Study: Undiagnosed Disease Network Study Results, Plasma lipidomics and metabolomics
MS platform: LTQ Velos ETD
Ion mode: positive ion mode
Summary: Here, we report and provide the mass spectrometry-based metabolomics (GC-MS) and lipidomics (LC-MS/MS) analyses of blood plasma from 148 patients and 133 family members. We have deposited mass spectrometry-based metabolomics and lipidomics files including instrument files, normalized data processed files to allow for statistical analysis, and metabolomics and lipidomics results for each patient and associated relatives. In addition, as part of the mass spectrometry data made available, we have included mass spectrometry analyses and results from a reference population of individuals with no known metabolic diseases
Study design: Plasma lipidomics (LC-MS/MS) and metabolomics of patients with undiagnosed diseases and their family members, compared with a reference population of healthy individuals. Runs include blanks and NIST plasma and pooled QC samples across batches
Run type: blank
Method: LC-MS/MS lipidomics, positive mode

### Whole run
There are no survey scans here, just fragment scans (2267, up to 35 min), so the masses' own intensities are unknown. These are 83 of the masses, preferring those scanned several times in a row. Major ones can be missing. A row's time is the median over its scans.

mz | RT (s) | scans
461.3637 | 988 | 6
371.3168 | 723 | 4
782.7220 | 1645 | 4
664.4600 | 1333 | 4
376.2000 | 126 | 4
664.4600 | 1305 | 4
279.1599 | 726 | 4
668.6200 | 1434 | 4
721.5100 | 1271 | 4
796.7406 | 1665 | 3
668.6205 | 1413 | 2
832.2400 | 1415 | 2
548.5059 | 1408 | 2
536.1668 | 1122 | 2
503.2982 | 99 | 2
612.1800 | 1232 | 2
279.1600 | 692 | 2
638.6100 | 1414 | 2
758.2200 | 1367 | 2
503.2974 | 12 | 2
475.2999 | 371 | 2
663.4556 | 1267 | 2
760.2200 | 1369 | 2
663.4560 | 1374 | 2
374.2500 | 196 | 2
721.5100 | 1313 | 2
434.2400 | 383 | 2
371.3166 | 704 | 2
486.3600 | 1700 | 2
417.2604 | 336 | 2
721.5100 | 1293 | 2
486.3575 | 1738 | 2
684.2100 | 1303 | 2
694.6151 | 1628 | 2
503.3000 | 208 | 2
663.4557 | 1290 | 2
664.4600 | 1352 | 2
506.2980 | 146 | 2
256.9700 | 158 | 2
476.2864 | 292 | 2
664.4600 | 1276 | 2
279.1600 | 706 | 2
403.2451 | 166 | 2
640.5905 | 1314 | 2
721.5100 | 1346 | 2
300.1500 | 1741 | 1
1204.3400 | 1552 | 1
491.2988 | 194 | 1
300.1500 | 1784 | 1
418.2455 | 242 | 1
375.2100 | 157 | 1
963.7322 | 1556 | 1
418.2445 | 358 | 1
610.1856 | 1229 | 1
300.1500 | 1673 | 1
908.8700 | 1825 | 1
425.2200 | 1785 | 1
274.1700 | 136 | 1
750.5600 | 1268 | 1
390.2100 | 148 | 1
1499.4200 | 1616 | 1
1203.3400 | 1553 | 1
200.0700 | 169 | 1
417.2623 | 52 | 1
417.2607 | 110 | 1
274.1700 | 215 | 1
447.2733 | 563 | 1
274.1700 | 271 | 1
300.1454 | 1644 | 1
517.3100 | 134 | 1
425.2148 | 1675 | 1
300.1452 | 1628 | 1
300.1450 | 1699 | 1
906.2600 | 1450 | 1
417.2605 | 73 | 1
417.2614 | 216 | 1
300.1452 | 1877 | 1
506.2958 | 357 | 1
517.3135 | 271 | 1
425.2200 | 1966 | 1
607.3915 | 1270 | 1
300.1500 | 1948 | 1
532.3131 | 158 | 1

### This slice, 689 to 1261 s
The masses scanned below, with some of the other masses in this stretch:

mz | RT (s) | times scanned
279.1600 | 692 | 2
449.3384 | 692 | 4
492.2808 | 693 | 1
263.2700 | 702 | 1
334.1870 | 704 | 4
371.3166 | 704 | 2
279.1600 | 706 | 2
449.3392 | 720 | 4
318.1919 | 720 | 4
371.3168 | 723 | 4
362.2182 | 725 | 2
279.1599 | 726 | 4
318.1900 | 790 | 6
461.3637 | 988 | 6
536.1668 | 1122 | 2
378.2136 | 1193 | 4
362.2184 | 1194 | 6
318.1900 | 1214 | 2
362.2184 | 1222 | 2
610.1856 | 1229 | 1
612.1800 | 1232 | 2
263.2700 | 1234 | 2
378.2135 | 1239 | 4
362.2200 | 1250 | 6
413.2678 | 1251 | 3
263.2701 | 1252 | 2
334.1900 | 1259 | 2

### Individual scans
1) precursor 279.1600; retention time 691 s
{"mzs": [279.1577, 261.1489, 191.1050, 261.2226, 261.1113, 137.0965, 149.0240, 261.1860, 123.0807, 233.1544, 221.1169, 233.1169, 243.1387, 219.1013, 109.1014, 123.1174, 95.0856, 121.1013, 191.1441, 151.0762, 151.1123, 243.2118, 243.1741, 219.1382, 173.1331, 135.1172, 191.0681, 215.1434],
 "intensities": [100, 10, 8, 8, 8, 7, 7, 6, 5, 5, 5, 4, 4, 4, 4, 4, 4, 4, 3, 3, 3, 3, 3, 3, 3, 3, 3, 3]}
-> The ion is C16H23O4+.

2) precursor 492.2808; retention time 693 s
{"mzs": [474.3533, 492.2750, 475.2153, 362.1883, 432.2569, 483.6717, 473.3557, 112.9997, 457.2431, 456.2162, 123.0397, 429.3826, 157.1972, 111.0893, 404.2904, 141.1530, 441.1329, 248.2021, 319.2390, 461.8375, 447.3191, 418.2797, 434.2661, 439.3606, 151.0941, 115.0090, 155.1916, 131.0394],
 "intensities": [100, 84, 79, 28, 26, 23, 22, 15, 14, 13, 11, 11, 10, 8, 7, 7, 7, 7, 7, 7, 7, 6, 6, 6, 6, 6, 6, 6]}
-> Losses from the precursor: H2O + NH3 to 457.2431.

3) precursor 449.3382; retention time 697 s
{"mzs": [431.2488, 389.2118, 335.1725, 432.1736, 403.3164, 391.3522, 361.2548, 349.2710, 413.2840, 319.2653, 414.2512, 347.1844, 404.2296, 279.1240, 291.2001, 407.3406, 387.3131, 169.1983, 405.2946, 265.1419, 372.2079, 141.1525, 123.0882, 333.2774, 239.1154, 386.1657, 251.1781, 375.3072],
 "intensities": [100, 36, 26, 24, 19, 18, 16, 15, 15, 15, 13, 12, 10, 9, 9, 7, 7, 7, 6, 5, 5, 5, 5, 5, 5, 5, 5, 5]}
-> Best ion formula, uncertain: C26H45N2O4+. A better scan would help confirm this. Some main peaks are unassigned, so the spectrum may be mixed.

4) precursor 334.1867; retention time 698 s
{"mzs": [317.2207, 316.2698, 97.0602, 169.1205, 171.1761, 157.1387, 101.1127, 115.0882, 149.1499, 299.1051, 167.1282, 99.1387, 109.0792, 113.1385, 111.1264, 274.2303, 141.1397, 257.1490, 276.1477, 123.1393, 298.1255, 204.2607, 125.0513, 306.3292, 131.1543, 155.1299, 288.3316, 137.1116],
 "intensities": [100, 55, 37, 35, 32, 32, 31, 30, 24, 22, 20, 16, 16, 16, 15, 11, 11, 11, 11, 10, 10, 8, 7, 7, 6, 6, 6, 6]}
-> Best ion formula, uncertain: C15H28NO7+. A better scan would help confirm this. Some main peaks are unassigned, so the spectrum may be mixed.

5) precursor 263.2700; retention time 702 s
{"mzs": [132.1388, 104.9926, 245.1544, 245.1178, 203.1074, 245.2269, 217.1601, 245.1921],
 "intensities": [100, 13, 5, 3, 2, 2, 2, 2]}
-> Best ion formula, uncertain: C14H35N2O2+.

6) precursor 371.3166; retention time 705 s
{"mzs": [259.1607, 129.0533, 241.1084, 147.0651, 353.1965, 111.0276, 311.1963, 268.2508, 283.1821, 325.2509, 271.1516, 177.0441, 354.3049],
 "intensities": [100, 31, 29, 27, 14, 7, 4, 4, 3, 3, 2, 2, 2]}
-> Best ion formula, uncertain: C22H43O4+. Some main peaks are unassigned, so the spectrum may be mixed.

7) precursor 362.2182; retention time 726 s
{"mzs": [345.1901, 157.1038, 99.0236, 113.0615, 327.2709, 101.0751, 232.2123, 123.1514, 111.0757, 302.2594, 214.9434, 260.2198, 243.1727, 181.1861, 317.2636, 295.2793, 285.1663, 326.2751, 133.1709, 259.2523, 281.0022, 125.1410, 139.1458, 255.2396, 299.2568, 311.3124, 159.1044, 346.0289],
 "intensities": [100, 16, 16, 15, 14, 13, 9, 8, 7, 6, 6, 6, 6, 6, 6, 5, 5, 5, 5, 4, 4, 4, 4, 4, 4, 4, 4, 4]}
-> Ion C17H32NO7+, likely [M+NH4]+ of C17H28O7; structure open. A better scan would help confirm this.

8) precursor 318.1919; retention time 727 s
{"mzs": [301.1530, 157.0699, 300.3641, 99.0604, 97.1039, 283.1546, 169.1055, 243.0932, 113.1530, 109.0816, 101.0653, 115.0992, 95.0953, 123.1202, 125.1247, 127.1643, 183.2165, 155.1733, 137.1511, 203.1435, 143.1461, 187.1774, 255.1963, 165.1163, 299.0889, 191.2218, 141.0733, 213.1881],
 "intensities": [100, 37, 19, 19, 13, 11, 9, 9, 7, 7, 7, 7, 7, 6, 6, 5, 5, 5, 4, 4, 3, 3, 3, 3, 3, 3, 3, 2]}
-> Losses from the precursor: H2O + NH3 to 283.1546. The ion is C15H28NO6+. A better scan would help confirm this.

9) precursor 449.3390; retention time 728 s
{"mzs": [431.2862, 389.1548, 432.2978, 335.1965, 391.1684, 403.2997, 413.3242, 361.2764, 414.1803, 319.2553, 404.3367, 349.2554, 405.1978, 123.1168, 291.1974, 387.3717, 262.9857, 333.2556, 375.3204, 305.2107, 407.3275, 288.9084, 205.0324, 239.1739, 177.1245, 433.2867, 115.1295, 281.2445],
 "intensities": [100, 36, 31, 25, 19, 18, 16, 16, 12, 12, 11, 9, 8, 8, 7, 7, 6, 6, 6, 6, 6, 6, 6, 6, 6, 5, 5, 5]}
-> Best ion formula, uncertain: C26H45N2O4+. A better scan would help confirm this.

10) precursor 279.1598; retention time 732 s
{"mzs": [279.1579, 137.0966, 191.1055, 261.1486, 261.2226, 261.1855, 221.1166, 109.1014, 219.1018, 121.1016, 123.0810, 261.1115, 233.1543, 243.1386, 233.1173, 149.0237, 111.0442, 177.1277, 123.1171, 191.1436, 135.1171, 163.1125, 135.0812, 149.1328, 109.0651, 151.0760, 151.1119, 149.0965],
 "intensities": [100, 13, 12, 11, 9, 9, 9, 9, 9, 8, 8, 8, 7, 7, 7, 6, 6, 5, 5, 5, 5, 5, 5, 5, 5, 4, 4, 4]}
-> Losses from the precursor: H2O to 261.1486, 2 H2O to 243.1386, CH2O2 to 233.1543, C2H6O to 233.1173. Ion C16H23O4+, likely [M+H]+ of C16H22O4; structure open.
Candidates for C16H22O4 [M+H]+, with the chance of each: Dibutyl phthalate, CCCCOC(=O)c1ccccc1C(=O)OCCCC, p=0.10; none of these, p=0.90

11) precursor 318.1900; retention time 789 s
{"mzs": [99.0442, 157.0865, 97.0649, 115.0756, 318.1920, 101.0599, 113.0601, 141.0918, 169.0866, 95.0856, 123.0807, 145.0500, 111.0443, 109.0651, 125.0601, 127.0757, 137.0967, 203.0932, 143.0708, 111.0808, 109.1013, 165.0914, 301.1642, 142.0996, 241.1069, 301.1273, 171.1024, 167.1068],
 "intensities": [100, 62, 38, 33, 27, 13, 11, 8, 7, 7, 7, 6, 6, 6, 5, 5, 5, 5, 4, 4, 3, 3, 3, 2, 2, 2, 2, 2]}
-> Ion C15H28NO6+, likely [M+NH4]+ of C15H24O6; structure open.

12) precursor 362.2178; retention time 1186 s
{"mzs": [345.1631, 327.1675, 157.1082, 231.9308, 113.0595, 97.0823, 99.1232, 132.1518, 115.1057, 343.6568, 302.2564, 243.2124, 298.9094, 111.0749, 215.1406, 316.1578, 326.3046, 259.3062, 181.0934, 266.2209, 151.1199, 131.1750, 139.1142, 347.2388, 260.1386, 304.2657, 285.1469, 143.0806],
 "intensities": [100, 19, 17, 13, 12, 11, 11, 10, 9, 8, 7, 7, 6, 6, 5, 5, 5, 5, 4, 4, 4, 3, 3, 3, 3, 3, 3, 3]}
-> The ion is C17H32NO7+. A better scan would help confirm this.

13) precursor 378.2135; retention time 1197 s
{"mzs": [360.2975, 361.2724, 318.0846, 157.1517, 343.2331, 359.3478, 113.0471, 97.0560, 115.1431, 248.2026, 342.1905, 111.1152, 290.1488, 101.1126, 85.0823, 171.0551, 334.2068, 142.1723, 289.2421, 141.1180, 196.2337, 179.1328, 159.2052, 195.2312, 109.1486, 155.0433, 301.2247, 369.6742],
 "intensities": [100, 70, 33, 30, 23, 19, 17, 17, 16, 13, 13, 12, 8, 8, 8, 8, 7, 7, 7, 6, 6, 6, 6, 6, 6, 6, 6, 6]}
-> Best ion formula, uncertain: C17H32NO8+. A better scan would help confirm this. Some main peaks are unassigned, so the spectrum may be mixed.

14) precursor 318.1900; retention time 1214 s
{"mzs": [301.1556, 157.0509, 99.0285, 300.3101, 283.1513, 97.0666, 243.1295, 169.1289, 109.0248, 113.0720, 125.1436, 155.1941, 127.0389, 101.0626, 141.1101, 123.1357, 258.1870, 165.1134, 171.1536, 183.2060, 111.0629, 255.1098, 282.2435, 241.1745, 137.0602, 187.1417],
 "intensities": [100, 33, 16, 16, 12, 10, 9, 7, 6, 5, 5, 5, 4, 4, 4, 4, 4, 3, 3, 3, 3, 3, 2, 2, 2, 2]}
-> The ion is C15H28NO6+. A better scan would help confirm this. Some main peaks are unassigned, so the spectrum may be mixed.

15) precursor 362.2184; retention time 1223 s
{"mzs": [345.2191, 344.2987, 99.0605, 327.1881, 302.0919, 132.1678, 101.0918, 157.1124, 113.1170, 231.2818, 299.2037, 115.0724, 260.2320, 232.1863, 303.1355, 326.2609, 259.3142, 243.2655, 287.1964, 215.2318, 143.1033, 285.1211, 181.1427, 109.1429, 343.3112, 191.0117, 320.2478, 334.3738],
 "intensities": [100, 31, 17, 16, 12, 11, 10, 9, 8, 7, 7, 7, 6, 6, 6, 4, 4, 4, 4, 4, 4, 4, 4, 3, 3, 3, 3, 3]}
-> Best ion formula, uncertain: C17H32NO7+. A better scan would help confirm this.

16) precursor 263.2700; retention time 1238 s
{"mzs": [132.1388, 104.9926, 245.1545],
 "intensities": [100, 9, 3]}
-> Best ion formula, uncertain: C14H35N2O2+.

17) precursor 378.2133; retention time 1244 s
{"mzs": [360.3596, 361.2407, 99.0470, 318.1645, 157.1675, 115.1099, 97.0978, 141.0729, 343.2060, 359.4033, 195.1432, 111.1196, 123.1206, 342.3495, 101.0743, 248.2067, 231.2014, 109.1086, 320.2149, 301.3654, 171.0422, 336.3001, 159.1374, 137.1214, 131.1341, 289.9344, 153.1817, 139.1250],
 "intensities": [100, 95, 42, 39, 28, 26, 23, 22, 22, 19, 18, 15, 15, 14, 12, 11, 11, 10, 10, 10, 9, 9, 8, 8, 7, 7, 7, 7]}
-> Best ion formula, uncertain: C17H32NO8+. A better scan would help confirm this.

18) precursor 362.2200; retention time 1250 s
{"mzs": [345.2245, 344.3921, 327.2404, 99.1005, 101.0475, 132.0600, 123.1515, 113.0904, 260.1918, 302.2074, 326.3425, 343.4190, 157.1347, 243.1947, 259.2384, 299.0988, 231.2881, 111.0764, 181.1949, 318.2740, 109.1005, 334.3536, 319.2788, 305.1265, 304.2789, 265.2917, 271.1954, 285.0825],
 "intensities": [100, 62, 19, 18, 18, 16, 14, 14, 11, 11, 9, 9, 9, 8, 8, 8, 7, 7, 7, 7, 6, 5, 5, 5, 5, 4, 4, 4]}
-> The ion is C17H32NO7+. A better scan would help confirm this.

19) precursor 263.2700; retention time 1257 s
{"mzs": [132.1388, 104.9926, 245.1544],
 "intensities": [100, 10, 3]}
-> Best ion formula, uncertain: C14H35N2O2+.

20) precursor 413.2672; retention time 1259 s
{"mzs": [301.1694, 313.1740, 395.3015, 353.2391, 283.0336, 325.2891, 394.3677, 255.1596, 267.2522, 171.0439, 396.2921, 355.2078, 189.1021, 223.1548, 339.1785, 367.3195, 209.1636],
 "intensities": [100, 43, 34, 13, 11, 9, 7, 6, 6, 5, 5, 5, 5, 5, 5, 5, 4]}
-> Best ion formula, uncertain: C24H38NaO4+. A better scan would help confirm this.

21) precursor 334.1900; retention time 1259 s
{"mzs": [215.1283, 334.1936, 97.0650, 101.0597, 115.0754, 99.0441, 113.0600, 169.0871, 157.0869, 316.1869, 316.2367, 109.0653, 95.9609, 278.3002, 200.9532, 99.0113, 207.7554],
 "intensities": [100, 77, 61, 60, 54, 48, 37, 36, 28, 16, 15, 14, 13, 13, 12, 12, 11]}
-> By mass alone: 169.0871 C9H13O3+, 157.0869 C8H13O3+, 113.0600 C6H9O2+, 109.0653 C7H9O+, 97.0650 C6H9O+.

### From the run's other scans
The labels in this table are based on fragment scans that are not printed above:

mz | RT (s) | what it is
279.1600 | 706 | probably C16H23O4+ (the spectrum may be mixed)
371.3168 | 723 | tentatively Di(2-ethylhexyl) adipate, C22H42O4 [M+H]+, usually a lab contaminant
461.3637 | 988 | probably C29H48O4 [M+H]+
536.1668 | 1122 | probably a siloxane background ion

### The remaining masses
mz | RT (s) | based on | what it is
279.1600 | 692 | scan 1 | C16H23O4+
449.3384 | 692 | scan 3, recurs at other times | tentatively C26H45N2O4+ (the spectrum may be mixed) (perhaps background, or a peak's tail)
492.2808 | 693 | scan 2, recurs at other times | unlabelled (perhaps background, or a peak's tail)
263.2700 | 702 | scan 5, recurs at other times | tentatively C14H35N2O2+ (perhaps background, or a peak's tail)
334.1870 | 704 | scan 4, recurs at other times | tentatively C15H28NO7+ (the spectrum may be mixed) (perhaps background, or a peak's tail)
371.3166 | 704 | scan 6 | tentatively C22H43O4+ (the spectrum may be mixed)
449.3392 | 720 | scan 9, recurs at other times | tentatively C26H45N2O4+ (perhaps background, or a peak's tail)
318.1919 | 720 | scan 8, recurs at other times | probably C15H28NO6+ (perhaps background, or a peak's tail)
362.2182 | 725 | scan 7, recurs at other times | probably C17H28O7 [M+NH4]+ (perhaps background, or a peak's tail)
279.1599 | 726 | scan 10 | probably C16H22O4 [M+H]+
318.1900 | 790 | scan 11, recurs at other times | probably C15H24O6 [M+NH4]+ (perhaps background, or a peak's tail)
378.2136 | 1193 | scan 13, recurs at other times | tentatively C17H32NO8+ (the spectrum may be mixed) (perhaps background, or a peak's tail)
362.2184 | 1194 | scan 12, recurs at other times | probably C17H32NO7+ (perhaps background, or a peak's tail)
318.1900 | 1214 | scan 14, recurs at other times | probably C15H28NO6+ (the spectrum may be mixed) (perhaps background, or a peak's tail)
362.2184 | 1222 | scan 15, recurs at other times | tentatively C17H32NO7+ (perhaps background, or a peak's tail)
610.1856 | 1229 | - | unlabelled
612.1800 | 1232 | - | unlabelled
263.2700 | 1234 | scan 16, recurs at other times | tentatively C14H35N2O2+ (perhaps background, or a peak's tail)
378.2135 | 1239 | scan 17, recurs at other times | tentatively C17H32NO8+ (perhaps background, or a peak's tail)
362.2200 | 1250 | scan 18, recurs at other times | probably C17H32NO7+ (perhaps background, or a peak's tail)
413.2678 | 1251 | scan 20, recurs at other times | tentatively C24H38NaO4+ (perhaps background, or a peak's tail)
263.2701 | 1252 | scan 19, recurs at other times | tentatively C14H35N2O2+ (perhaps background, or a peak's tail)
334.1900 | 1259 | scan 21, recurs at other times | unlabelled (perhaps background, or a peak's tail)